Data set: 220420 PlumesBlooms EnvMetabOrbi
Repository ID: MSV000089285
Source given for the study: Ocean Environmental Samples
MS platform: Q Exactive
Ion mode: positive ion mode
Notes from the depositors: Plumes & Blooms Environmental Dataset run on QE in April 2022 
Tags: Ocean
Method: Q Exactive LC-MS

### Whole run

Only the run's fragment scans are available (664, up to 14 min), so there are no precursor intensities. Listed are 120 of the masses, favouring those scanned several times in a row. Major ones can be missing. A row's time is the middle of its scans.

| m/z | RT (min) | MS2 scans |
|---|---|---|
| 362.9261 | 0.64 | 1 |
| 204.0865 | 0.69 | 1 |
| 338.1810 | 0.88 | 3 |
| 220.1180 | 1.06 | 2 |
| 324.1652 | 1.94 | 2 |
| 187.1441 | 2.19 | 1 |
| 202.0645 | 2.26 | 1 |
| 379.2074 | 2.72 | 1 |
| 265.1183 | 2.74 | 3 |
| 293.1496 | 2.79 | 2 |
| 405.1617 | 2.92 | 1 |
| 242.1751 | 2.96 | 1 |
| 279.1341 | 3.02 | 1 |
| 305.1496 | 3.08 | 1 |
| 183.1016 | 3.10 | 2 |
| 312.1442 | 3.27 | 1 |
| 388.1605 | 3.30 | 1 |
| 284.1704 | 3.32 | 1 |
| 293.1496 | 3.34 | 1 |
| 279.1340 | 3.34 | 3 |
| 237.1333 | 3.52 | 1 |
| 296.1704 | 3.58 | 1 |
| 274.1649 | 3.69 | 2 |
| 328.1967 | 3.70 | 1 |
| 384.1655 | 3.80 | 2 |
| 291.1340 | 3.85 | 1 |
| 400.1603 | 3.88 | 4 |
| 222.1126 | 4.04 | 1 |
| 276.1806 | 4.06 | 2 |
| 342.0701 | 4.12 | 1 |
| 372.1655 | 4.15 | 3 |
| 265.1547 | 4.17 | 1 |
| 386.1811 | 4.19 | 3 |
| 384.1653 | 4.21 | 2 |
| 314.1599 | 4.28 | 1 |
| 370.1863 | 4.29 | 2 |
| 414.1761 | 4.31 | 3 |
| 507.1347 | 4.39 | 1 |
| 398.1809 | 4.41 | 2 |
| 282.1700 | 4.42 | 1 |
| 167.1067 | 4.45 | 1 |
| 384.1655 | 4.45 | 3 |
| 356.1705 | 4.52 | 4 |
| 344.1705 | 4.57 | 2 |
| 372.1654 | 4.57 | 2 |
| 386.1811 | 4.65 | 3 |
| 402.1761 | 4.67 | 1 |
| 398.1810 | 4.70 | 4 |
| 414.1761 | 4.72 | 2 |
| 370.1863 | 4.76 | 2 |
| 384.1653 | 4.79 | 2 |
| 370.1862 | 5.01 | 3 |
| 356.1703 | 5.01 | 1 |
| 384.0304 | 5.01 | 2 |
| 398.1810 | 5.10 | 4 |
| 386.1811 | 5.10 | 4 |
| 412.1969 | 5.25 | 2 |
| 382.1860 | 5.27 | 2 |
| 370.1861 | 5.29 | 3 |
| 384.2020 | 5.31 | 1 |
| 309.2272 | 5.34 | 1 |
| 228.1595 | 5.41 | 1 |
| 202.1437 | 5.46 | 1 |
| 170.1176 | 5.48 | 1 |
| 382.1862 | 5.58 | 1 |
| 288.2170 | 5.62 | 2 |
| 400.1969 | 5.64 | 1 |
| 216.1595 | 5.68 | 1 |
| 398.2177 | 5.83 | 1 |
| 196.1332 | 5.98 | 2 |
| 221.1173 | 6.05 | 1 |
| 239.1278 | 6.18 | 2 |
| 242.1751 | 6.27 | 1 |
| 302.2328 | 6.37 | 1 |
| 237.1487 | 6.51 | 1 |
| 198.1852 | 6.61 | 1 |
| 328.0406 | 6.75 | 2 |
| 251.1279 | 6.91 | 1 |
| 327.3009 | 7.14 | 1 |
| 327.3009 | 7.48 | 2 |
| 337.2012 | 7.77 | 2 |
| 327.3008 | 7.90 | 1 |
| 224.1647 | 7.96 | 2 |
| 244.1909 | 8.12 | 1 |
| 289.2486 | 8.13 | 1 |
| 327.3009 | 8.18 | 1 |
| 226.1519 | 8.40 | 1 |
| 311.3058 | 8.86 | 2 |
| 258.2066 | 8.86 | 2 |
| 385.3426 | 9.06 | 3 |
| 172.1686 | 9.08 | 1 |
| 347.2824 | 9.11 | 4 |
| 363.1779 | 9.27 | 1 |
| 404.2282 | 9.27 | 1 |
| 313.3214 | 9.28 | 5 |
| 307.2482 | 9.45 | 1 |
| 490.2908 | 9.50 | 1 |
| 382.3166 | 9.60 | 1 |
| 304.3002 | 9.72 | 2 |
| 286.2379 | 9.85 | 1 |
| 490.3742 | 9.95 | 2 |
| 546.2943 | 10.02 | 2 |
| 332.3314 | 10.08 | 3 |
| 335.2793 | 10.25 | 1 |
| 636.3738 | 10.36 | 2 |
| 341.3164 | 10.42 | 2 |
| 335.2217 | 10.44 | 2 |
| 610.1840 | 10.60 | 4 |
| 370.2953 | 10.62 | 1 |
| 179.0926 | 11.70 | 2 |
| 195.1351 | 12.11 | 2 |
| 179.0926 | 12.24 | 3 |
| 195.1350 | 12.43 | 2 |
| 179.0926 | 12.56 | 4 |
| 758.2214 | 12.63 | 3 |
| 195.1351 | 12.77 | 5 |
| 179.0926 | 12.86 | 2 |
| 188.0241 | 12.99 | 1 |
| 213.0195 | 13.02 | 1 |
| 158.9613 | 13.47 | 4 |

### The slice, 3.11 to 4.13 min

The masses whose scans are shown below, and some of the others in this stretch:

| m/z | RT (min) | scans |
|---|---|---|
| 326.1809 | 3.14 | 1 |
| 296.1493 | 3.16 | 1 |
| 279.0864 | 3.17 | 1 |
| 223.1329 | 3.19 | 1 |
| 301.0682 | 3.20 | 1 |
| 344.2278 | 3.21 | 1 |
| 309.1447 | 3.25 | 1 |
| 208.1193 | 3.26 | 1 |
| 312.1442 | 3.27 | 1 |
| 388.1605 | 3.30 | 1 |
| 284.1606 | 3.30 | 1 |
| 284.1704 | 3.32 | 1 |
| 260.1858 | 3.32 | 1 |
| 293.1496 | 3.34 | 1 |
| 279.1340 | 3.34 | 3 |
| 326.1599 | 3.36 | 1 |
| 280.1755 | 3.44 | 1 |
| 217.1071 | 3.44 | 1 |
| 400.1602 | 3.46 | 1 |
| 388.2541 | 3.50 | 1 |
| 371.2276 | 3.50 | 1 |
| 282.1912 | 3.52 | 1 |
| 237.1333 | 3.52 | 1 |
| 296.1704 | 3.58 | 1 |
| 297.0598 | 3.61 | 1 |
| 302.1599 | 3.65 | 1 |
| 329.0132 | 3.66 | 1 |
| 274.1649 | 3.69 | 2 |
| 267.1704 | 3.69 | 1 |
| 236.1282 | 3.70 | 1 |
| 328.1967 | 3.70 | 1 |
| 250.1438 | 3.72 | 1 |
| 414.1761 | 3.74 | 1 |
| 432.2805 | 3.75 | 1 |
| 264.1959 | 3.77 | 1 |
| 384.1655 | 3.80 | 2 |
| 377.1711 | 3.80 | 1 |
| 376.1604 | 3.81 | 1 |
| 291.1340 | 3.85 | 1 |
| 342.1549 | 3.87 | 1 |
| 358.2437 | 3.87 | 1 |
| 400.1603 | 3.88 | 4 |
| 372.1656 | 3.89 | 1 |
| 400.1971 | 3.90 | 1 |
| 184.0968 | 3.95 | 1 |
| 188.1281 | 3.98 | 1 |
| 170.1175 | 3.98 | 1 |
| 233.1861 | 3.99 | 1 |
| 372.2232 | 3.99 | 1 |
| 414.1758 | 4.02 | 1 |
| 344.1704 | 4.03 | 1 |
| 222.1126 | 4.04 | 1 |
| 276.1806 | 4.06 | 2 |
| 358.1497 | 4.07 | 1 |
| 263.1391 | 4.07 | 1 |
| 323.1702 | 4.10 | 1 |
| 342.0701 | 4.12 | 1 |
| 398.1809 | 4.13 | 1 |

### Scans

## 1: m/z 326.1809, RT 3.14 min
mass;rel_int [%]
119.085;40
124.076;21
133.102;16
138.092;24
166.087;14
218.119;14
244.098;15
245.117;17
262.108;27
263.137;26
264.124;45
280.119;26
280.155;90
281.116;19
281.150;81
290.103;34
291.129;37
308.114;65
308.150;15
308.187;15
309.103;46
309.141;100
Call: Fragments with one fitting formula: 124.076 C7H10NO+, 119.085 C9H11+.

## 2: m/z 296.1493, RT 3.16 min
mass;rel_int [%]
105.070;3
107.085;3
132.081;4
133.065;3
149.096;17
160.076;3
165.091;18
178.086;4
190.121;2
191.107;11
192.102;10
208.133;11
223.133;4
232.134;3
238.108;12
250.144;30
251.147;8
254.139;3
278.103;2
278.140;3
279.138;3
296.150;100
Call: C15H22NO5+; most likely C15H21NO5 as [M+H]+. No structure assigned.
Peak formulas, by exact mass: 296.150 C15H22NO5+ (precursor); 278.140 C15H20NO4+ loss of H2O; 254.139 C13H20NO4+ loss of C2H2O; 250.144 C14H20NO3+ loss of CH2O2; 238.108 C12H16NO4+ loss of C3H6O; 232.134 C14H18NO2+ loss of CH2O2 + H2O; 223.133 C13H19O3+ loss of C2H3NO2; 208.133 C12H18NO2+ loss of C3H4O3; 192.102 C11H14NO2+ loss of C4H8O3; 191.107 C12H15O2+ loss of C3H7NO3; 178.086 C10H12NO2+ loss of C5H10O3; 165.091 C10H13O2+ loss of C5H9NO3; 160.076 C10H10NO+ loss of C5H12O4; 149.096 C10H13O+ loss of C5H9NO4; 133.065 C9H9O+ loss of C6H13NO4; 132.081 C9H10N+ loss of C6H12O5; 107.085 C8H11+ loss of C7H11NO5; 105.070 C8H9+ loss of C7H13NO5

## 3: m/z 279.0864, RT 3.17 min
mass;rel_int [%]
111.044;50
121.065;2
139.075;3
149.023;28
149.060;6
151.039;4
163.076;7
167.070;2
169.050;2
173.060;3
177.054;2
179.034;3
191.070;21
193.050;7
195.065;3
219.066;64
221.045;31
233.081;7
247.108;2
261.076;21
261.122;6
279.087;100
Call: C14H15O6+; most likely C14H14O6 as [M+H]+. No structure assigned.
Peak formulas, by exact mass: 279.087 C14H15O6+ (precursor); 261.076 C14H13O5+ loss of H2O; 233.081 C13H13O4+ loss of CH2O2; 221.045 C11H9O5+ loss of C3H6O; 219.066 C12H11O4+ loss of C2H4O2; 195.065 C10H11O4+ loss of C4H4O2; 193.050 C10H9O4+ loss of C4H6O2; 191.070 C11H11O3+ loss of C3H4O3; 179.034 C9H7O4+ loss of C5H8O2; 163.076 C10H11O2+ loss of C4H4O4; 151.039 C8H7O3+ loss of C6H8O3; 149.060 C9H9O2+ loss of C5H6O4; 149.023 C8H5O3+ loss of C6H10O3; 139.075 C8H11O2+ loss of C6H4O4; 111.044 C6H7O2+ loss of C8H8O4

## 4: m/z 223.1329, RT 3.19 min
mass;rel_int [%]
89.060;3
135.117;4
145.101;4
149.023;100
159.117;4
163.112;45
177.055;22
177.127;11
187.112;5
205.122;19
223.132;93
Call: C13H19O3+; most likely C13H18O3 as [M+H]+. No structure assigned.

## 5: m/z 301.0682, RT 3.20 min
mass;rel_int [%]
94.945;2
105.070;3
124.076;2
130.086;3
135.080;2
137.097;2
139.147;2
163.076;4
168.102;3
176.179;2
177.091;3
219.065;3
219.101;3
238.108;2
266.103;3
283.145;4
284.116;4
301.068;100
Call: Elutes with scan 3, and the two masses fit one molecule, C14H14O6, as [M+H]+ there and [M+Na]+ here. The ion is then C14H14NaO6+.

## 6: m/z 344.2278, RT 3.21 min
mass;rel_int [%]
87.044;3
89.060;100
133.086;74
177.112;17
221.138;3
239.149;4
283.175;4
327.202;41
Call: Likely heptaethylene glycol, OCCOCCOCCOCCOCCOCCOCCO (C14H30O8, [M+NH4]+). Class: Organooxygen compounds.
Peak formulas, by exact mass: 327.202 C14H31O8+ loss of NH3; 239.149 C10H23O6+ loss of C4H11NO2; 177.112 C8H17O4+; 133.086 C6H13O3+; 89.060 C4H9O2+
Structure candidates for C14H30O8 [M+NH4]+, most likely first: 76% heptaethylene glycol, OCCOCCOCCOCCOCCOCCOCCO; 24% not listed

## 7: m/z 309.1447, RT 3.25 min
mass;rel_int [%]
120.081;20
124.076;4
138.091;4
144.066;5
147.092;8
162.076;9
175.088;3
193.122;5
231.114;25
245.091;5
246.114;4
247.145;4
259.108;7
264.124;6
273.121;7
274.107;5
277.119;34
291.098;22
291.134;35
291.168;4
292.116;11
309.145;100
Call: C15H21N2O5+; most likely C15H20N2O5 as [M+H]+. No structure assigned.
Peak formulas, by exact mass: 309.145 C15H21N2O5+ (precursor); 291.134 C15H19N2O4+ loss of H2O; 277.119 C14H17N2O4+ loss of CH4O; 274.107 C15H16NO4+ loss of H2O + NH3; 264.124 C14H18NO4+ loss of CH3NO; 259.108 C14H15N2O3+; 247.145 C14H19N2O2+ loss of CH2O3; 231.114 C13H15N2O2+ loss of C2H6O3; 193.122 C12H17O2+ loss of C3H4N2O3; 175.088 C10H11N2O+ loss of C5H10O4; 162.076 C6H12NO4+ loss of C9H9NO; 147.092 C9H11N2+ loss of C6H10O5; 144.066 C6H10NO3+ loss of C9H11NO2; 138.091 C8H12NO+ loss of C7H9NO4; 124.076 C7H10NO+ loss of C8H11NO4; 120.081 C8H10N+ loss of C7H11NO5
Structure candidates for C15H20N2O5 [M+H]+, most likely first: 11% NC(Cc1ccccc1)C(=O)NC(CCCC(=O)O)C(=O)O (in silico); 89% not listed

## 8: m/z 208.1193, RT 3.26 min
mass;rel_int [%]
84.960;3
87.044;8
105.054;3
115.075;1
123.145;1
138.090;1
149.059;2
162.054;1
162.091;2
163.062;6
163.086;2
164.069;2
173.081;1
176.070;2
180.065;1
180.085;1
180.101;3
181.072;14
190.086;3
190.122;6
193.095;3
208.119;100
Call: Ion formula probably C9H14N5O+. The call may need more than this one scan.

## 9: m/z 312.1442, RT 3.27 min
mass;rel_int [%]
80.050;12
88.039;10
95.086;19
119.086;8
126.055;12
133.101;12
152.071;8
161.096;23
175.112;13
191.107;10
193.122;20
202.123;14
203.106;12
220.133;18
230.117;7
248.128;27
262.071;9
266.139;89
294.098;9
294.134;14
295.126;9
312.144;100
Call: Level 2: 3-Pyrrolidineacetic acid, 2-carboxy-4-[(1Z,3E,5R)-5-carboxy-1-methyl-1,3-hexadien-1-yl]-, (2S,3S,4S)- | C15H21NO6 | [M+H]+ | CC(=CC=CC(C)C(=O)O)C1CNC(C(=O)O)C1CC(=O)O. Class: Organic acids and derivatives > Carboxylic acids and derivatives.
Peak formulas, by exact mass: 312.144 C15H22NO6+ (precursor); 294.134 C15H20NO5+ loss of H2O; 266.139 C14H20NO4+ loss of CH2O2; 248.128 C14H18NO3+ loss of CH2O2 + H2O; 230.117 C14H16NO2+; 220.133 C13H18NO2+ loss of C2H4O4; 203.106 C13H15O2+ loss of C2H7NO4; 202.123 C13H16NO+ loss of C2H6O5; 193.122 C12H17O2+ loss of C3H5NO4; 191.107 C12H15O2+ loss of C3H7NO4; 175.112 C12H15O+ loss of C3H7NO5; 161.096 C11H13O+ loss of C4H9NO5; 152.071 C8H10NO2+ loss of C7H12O4; 133.101 C10H13+ loss of C5H9NO6; 126.055 C6H8NO2+ loss of C9H14O4; 119.086 C9H11+ loss of C6H11NO6; 95.086 C7H11+; 88.039 C3H6NO2+; 80.050 C5H6N+

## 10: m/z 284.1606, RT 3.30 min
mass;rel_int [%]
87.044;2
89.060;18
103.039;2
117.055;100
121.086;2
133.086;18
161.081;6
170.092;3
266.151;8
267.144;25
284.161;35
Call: Ion C13H22N3O4+; neutral C13H21N3O4, RDBE 5; structure open.
Peak formulas, by exact mass: 284.161 C13H22N3O4+ (precursor); 266.151 C13H20N3O3+ loss of H2O; 161.081 C7H13O4+ loss of C6H9N3; 133.086 C6H13O3+ loss of C7H9N3O; 117.055 C5H9O3+ loss of C8H13N3O; 89.060 C4H9O2+ loss of C9H13N3O2

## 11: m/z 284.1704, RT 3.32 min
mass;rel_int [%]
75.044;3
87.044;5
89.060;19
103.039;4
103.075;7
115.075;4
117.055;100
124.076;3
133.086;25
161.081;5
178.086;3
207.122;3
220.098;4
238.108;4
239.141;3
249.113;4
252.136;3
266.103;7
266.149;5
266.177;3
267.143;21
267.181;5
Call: C11H26NO7+; most likely C11H22O7 as [M+NH4]+. No structure assigned. Class: Carboxylic acids and derivatives.
Peak formulas, by exact mass: 267.143 C11H23O7+ loss of NH3; 133.086 C6H13O3+ loss of C5H13NO4; 117.055 C5H9O3+; 103.075 C5H11O2+ loss of C6H15NO5; 103.039 C4H7O3+; 89.060 C4H9O2+ loss of C7H17NO5; 87.044 C4H7O2+

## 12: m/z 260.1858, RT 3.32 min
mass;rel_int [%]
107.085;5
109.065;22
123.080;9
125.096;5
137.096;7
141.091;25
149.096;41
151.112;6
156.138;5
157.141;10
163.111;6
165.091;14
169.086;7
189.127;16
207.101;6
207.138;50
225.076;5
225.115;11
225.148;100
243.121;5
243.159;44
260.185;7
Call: The ion is C13H26NO4+.
Peak formulas, by exact mass: 260.185 C13H26NO4+ (precursor); 243.159 C13H23O4+ loss of NH3; 225.148 C13H21O3+ loss of H2O + NH3; 207.138 C13H19O2+ loss of 2 H2O + NH3; 189.127 C13H17O+; 165.091 C10H13O2+; 163.111 C11H15O+; 156.138 C9H18NO+ loss of C4H8O3; 151.112 C10H15O+; 149.096 C10H13O+; 141.091 C8H13O2+ loss of C5H13NO2; 137.096 C9H13O+; 125.096 C8H13O+ loss of C5H13NO3; 123.080 C8H11O+; 109.065 C7H9O+; 107.085 C8H11+

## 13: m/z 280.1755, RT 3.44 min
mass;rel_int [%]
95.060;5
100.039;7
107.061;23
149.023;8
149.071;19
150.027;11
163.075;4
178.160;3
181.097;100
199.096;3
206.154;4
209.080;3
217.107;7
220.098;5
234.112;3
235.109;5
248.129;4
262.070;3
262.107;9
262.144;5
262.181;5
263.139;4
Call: Ion formula probably C12H26NO6+. Another ion of the same compound would help confirm this.

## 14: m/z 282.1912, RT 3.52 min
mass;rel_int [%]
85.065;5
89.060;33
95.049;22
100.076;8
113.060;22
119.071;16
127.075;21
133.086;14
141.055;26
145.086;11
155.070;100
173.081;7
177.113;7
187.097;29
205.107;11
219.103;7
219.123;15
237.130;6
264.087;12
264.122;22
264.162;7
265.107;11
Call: C12H28NO6+; most likely C12H24O6 as [M+NH4]+. No structure assigned. This scan alone may not settle the call.
Peak formulas, by exact mass: 219.123 C10H19O5+; 205.107 C9H17O5+; 187.097 C9H15O4+; 177.113 C8H17O4+ loss of C4H11NO2; 155.070 C8H11O3+; 145.086 C7H13O3+; 141.055 C7H9O3+; 133.086 C6H13O3+ loss of C6H15NO3; 127.075 C7H11O2+; 119.071 C5H11O3+ loss of C7H17NO3; 113.060 C6H9O2+; 95.049 C6H7O+; 89.060 C4H9O2+ loss of C8H19NO4; 85.065 C5H9O+
Structure candidates for C12H24O6 [M+NH4]+, most likely first: 12% 18-Crown-6, C1COCCOCCOCCOCCOCCO1; 88% not listed

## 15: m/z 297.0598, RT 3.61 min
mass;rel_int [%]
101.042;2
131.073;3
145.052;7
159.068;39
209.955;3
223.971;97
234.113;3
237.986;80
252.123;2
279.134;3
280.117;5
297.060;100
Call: Candidate ion formulas, none certain: C13H18BrN2O+ 0.84. The first would be C13H17BrN2O as [M+H]+. If C13H18BrN2O+: fragments: 237.986 C10H9BrNO+, 223.971 C9H7BrNO+. Precursor loses C3H9N to 237.986.

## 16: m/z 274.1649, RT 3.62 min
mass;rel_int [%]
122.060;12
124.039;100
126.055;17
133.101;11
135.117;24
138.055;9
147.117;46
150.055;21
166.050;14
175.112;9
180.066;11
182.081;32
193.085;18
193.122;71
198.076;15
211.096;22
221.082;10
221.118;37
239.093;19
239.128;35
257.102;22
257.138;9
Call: Ion formula probably C13H24NO5+.
Peak formulas, by exact mass: 257.138 C13H21O5+ loss of NH3; 239.128 C13H19O4+ loss of H2O + NH3; 221.118 C13H17O3+ loss of 2 H2O + NH3; 211.096 C11H15O4+; 193.122 C12H17O2+; 193.085 C11H13O3+; 175.112 C12H15O+; 150.055 C8H8NO2+; 147.117 C11H15+; 135.117 C10H15+ loss of C3H9NO5; 133.101 C10H13+

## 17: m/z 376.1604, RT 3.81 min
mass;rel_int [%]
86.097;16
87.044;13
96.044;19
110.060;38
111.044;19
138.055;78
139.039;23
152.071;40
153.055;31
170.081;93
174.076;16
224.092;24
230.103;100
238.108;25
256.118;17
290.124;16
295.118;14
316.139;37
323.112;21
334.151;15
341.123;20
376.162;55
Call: The ion is C16H26NO9+.
Peak formulas, by exact mass: 376.162 C16H26NO9+ (precursor); 341.123 C16H21O8+ loss of H2O + NH3; 334.151 C14H24NO8+ loss of C2H2O; 323.112 C16H19O7+ loss of 2 H2O + NH3; 316.139 C14H22NO7+ loss of C2H4O2; 295.118 C15H19O6+; 290.124 C12H20NO7+ loss of C4H6O2; 256.118 C12H18NO5+ loss of C4H8O4; 238.108 C12H16NO4+ loss of C4H10O5; 230.103 C10H16NO5+ loss of C6H10O4; 224.092 C11H14NO4+ loss of C5H12O5; 174.076 C7H12NO4+; 170.081 C8H12NO3+; 153.055 C8H9O3+; 152.071 C8H10NO2+; 139.039 C7H7O3+; 138.055 C7H8NO2+; 111.044 C6H7O2+; 110.060 C6H8NO+; 96.044 C5H6NO+; 87.044 C4H7O2+; 86.097 C5H12N+

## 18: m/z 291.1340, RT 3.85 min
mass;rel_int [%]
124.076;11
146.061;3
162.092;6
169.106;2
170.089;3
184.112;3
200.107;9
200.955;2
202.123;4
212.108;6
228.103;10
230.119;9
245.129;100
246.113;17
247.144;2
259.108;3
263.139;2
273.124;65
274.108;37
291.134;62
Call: The ion is C15H19N2O4+.
Peak formulas, by exact mass: 291.134 C15H19N2O4+ (precursor); 274.108 C15H16NO4+ loss of NH3; 273.124 C15H17N2O3+ loss of H2O; 246.113 C14H16NO3+ loss of CH3NO; 245.129 C14H17N2O2+ loss of CH2O2; 230.119 C14H16NO2+ loss of CH3NO2; 228.103 C14H14NO2+ loss of CH5NO2; 200.107 C13H14NO+ loss of C2H5NO3; 162.092 C10H12NO+ loss of C5H7NO3; 124.076 C7H10NO+ loss of C8H9NO3

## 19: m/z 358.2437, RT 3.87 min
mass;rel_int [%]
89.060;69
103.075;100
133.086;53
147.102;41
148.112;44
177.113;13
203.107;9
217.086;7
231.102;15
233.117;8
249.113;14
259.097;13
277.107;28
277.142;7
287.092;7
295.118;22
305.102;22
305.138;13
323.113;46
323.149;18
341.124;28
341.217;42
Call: The ion is C15H36NO8+. Class: Organooxygen compounds.
Peak formulas, by exact mass: 341.217 C15H33O8+ loss of NH3; 177.113 C8H17O4+; 147.102 C7H15O3+; 133.086 C6H13O3+; 103.075 C5H11O2+; 89.060 C4H9O2+

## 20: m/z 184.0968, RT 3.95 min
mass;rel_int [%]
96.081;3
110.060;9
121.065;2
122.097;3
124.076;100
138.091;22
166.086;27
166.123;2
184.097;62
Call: C9H14NO3+; most likely C9H13NO3 as [M+H]+. No structure assigned.
Peak formulas, by exact mass: 184.097 C9H14NO3+ (precursor); 166.086 C9H12NO2+ loss of H2O; 138.091 C8H12NO+ loss of CH2O2; 124.076 C7H10NO+ loss of C2H4O2; 110.060 C6H8NO+ loss of C3H6O2
Structure candidates for C9H13NO3 [M+H]+, most likely first: 7% CC1(C)OC(=O)C2C(=O)NCCC21; 4% O=C(O)CC12CCCN1C(=O)CC2 (in silico); 89% not listed

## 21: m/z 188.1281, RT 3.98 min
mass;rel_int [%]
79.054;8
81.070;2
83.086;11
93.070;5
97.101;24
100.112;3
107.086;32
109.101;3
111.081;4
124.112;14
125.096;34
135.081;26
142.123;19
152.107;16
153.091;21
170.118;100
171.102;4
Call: C9H18NO3+; most likely C9H17NO3 as [M+H]+. No structure assigned. Class: Fatty Acyls.
Peak formulas, by exact mass: 171.102 C9H15O3+ loss of NH3; 170.118 C9H16NO2+ loss of H2O; 153.091 C9H13O2+ loss of H2O + NH3; 152.107 C9H14NO+ loss of 2 H2O; 142.123 C8H16NO+ loss of CH2O2; 135.081 C9H11O+ loss of 2 H2O + NH3; 125.096 C8H13O+ loss of CH5NO2; 124.112 C8H14N+ loss of CH2O2 + H2O; 107.086 C8H11+; 97.101 C7H13+ loss of C2H5NO3; 93.070 C7H9+; 83.086 C6H11+ loss of C3H7NO3; 79.054 C6H7+
Structure candidates for C9H17NO3 [M+H]+, most likely first: 33% 9-amino-9-oxononanoic acid, NC(=O)CCCCCCCC(=O)O; 7% 8-amino-7-oxononanoic acid, CC(N)C(=O)CCCCCC(=O)O; 5% 8-amino-2-methyl-8-oxooctanoic acid, CC(CCCCCC(N)=O)C(=O)O; 55% not listed

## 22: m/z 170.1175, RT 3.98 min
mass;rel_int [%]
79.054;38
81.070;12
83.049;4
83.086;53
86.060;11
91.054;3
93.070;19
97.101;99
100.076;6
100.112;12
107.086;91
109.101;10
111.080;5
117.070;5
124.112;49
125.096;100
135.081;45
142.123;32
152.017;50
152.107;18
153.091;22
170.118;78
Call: Appears at about the same time as scan 21, and the two masses fit one molecule, C9H17NO3, as [M+H]+ there and [M+H-H2O]+ here. So this ion is probably C9H16NO2+.
Peak formulas, by exact mass: 170.118 C9H16NO2+ (precursor); 153.091 C9H13O2+ loss of NH3; 152.107 C9H14NO+ loss of H2O; 142.123 C8H16NO+ loss of CO; 135.081 C9H11O+ loss of H2O + NH3; 125.096 C8H13O+ loss of CH3NO; 124.112 C8H14N+ loss of CH2O2; 117.070 C9H9+ loss of 2 H2O + NH3; 111.080 C7H11O+ loss of C2H5NO; 109.101 C8H13+ loss of CH3NO2; 107.086 C8H11+ loss of CH5NO2; 100.112 C6H14N+ loss of C3H2O2; 100.076 C5H10NO+ loss of C4H6O; 97.101 C7H13+ loss of C2H3NO2; 93.070 C7H9+ loss of C2H7NO2; 86.060 C4H8NO+ loss of C5H8O; 83.086 C6H11+ loss of C3H5NO2; 81.070 C6H9+ loss of C3H7NO2; 79.054 C6H7+ loss of C3H9NO2

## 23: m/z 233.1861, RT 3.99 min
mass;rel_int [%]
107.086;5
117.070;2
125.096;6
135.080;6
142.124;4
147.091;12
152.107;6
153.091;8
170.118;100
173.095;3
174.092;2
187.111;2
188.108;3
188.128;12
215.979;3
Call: C11H25N2O3+; most likely C11H21NO3 as [M+NH4]+. No structure assigned.
Peak formulas, by exact mass: 188.128 C9H18NO3+ loss of C2H7N; 170.118 C9H16NO2+; 152.107 C9H14NO+; 125.096 C8H13O+; 107.086 C8H11+
Structure candidates for C11H21NO3 [M+NH4]+, most likely first: 8% CN(C)C(=O)CCCCCCCC(=O)O (in silico); 6% ethyl 9-amino-9-oxononanoate, CCOC(=O)CCCCCCCC(N)=O; 86% not listed

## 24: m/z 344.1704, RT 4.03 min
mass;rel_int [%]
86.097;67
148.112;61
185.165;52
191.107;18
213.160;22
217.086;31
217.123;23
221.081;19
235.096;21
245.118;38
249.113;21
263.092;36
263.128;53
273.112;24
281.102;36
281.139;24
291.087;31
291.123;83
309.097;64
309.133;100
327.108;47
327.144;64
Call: The ion is C16H26NO7+.
Peak formulas, by exact mass: 327.144 C16H23O7+ loss of NH3; 309.133 C16H21O6+ loss of H2O + NH3; 291.123 C16H19O5+ loss of 2 H2O + NH3; 281.139 C15H21O5+ loss of CH5NO2; 281.102 C14H17O6+; 273.112 C16H17O4+; 263.128 C15H19O4+; 263.092 C14H15O5+; 249.113 C14H17O4+; 245.118 C15H17O3+; 235.096 C13H15O4+; 217.123 C14H17O2+; 217.086 C13H13O3+; 191.107 C12H15O2+ loss of C4H11NO5

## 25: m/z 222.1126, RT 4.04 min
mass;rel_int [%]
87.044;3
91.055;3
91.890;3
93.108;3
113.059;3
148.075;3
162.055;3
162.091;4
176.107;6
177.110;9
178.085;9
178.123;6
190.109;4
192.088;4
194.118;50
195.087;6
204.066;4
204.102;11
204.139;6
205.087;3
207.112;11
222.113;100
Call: The ion is C12H16NO3+.
Peak formulas, by exact mass: 222.113 C12H16NO3+ (precursor); 205.087 C12H13O3+ loss of NH3; 204.102 C12H14NO2+ loss of H2O; 194.118 C11H16NO2+ loss of CO; 178.123 C11H16NO+ loss of CO2; 178.085 C10H12NO2+ loss of C2H4O; 176.107 C11H14NO+ loss of CH2O2; 162.091 C10H12NO+ loss of C2H4O2; 162.055 C9H8NO2+ loss of C3H8O; 148.075 C9H10NO+ loss of C3H6O2; 113.059 C6H9O2+ loss of C6H7NO; 91.055 C7H7+ loss of C5H9NO3; 87.044 C4H7O2+ loss of C8H9NO

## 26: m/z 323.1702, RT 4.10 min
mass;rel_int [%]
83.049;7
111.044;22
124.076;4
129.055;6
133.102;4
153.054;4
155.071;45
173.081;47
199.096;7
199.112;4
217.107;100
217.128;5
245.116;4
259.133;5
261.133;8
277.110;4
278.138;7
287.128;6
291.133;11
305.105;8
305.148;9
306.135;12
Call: Tentatively bis[2-(2-hydroxyethoxy)ethyl] hexanedioate, O=C(CCCCC(=O)OCCOCCO)OCCOCCO or a related isomer (C14H26O8, [M+H]+).
Peak formulas, by exact mass: 261.133 C12H21O6+ loss of C2H6O2; 217.107 C10H17O5+ loss of C4H10O3; 173.081 C8H13O4+ loss of C6H14O4; 155.071 C8H11O3+; 153.054 C8H9O3+; 133.102 C10H13+; 129.055 C6H9O3+ loss of C8H18O5; 111.044 C6H7O2+; 83.049 C5H7O+
Structure candidates for C14H26O8 [M+H]+, most likely first: 35% bis[2-(2-hydroxyethoxy)ethyl] hexanedioate, O=C(CCCCC(=O)OCCOCCO)OCCOCCO; 65% not listed

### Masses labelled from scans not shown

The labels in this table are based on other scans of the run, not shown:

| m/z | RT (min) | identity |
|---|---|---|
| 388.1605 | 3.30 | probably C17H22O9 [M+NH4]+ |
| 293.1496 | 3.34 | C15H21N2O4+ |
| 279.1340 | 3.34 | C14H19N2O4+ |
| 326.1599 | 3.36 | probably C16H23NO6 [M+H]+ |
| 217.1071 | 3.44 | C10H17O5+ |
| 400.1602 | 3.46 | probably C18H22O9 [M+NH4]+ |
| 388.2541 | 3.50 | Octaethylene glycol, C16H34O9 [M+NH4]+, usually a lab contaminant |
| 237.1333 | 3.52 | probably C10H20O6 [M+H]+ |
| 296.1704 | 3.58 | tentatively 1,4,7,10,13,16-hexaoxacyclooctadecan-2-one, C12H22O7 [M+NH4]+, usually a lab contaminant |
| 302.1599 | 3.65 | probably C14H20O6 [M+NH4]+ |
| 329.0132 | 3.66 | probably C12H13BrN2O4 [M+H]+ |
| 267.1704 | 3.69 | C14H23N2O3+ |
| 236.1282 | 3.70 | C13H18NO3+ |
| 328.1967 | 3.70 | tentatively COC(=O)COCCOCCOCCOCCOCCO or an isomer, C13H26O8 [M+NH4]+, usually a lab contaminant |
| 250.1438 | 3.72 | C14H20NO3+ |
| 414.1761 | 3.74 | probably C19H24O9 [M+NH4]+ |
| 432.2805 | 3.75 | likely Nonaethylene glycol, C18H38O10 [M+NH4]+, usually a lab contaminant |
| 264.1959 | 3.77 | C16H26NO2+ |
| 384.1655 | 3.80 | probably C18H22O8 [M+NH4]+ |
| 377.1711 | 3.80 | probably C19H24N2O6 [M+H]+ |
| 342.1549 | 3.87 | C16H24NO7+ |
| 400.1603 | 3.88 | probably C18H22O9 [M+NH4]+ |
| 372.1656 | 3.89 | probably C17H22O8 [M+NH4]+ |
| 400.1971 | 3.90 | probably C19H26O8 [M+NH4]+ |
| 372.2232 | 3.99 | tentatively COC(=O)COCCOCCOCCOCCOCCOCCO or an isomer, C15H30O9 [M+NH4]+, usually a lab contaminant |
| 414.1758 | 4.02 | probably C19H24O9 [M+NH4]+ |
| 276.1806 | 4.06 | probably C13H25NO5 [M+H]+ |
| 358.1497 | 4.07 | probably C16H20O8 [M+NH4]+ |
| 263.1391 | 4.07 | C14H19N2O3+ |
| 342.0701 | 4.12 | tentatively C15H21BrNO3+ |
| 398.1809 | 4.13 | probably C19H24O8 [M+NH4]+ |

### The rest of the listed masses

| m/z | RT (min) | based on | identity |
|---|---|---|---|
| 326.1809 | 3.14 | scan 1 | unknown |
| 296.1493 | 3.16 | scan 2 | probably C15H21NO5 [M+H]+ |
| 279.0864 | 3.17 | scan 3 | probably C14H14O6 [M+H]+ |
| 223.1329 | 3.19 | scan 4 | probably C13H18O3 [M+H]+ |
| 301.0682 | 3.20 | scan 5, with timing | probably [M+Na]+ of the molecule that gives 279.0864 (C14H14O6) |
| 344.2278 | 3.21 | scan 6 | likely heptaethylene glycol, C14H30O8 [M+NH4]+, usually a lab contaminant |
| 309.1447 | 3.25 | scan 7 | probably C15H20N2O5 [M+H]+ |
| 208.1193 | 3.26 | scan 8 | tentatively C9H14N5O+ |
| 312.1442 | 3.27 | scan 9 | putatively 3-Pyrrolidineacetic acid, 2-carboxy-4-[(1Z,3E,5R)-5-carboxy-1-methyl-1,3-hexadien-1-yl]-, (2S,3S,4S)-, C15H21NO6 [M+H]+ |
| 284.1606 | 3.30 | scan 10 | C13H22N3O4+ |
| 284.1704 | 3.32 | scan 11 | probably C11H22O7 [M+NH4]+ |
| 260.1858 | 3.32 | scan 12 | C13H26NO4+ |
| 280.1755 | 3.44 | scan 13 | tentatively C12H26NO6+ |
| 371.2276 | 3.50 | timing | probably [M+H]+ of the molecule that gives 388.2541 (Octaethylene glycol), usually a lab contaminant |
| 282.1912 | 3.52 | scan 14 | probably C12H24O6 [M+NH4]+ |
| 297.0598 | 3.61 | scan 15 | unknown |
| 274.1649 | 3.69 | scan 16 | tentatively C13H24NO5+ |
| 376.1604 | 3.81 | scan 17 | C16H26NO9+ |
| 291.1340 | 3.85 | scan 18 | C15H19N2O4+ |
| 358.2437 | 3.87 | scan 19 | C15H36NO8+ |
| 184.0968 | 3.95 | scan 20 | probably C9H13NO3 [M+H]+ |
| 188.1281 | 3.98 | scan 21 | probably C9H17NO3 [M+H]+ |
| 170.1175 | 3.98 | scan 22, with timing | probably [M+H-H2O]+ of the molecule that gives 188.1281 (C9H17NO3) |
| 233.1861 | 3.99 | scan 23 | probably C11H21NO3 [M+NH4]+ |
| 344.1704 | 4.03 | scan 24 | C16H26NO7+ |
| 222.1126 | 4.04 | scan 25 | C12H16NO3+ |
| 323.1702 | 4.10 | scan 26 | tentatively bis[2-(2-hydroxyethoxy)ethyl] hexanedioate or an isomer, C14H26O8 [M+H]+, usually a lab contaminant |

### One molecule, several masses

- At 3.17 min, 2 masses probably come from one molecule, C14H14O6: 279.0864 [M+H]+ and 301.0682 [M+Na]+.
- At 3.50 min, 2 masses probably come from one molecule, Octaethylene glycol (C16H34O9), usually a lab contaminant: 388.2541 [M+NH4]+ and 371.2276 [M+H]+.
- At 3.98 min, 2 masses probably come from one molecule, C9H17NO3: 188.1281 [M+H]+ and 170.1175 [M+H-H2O]+.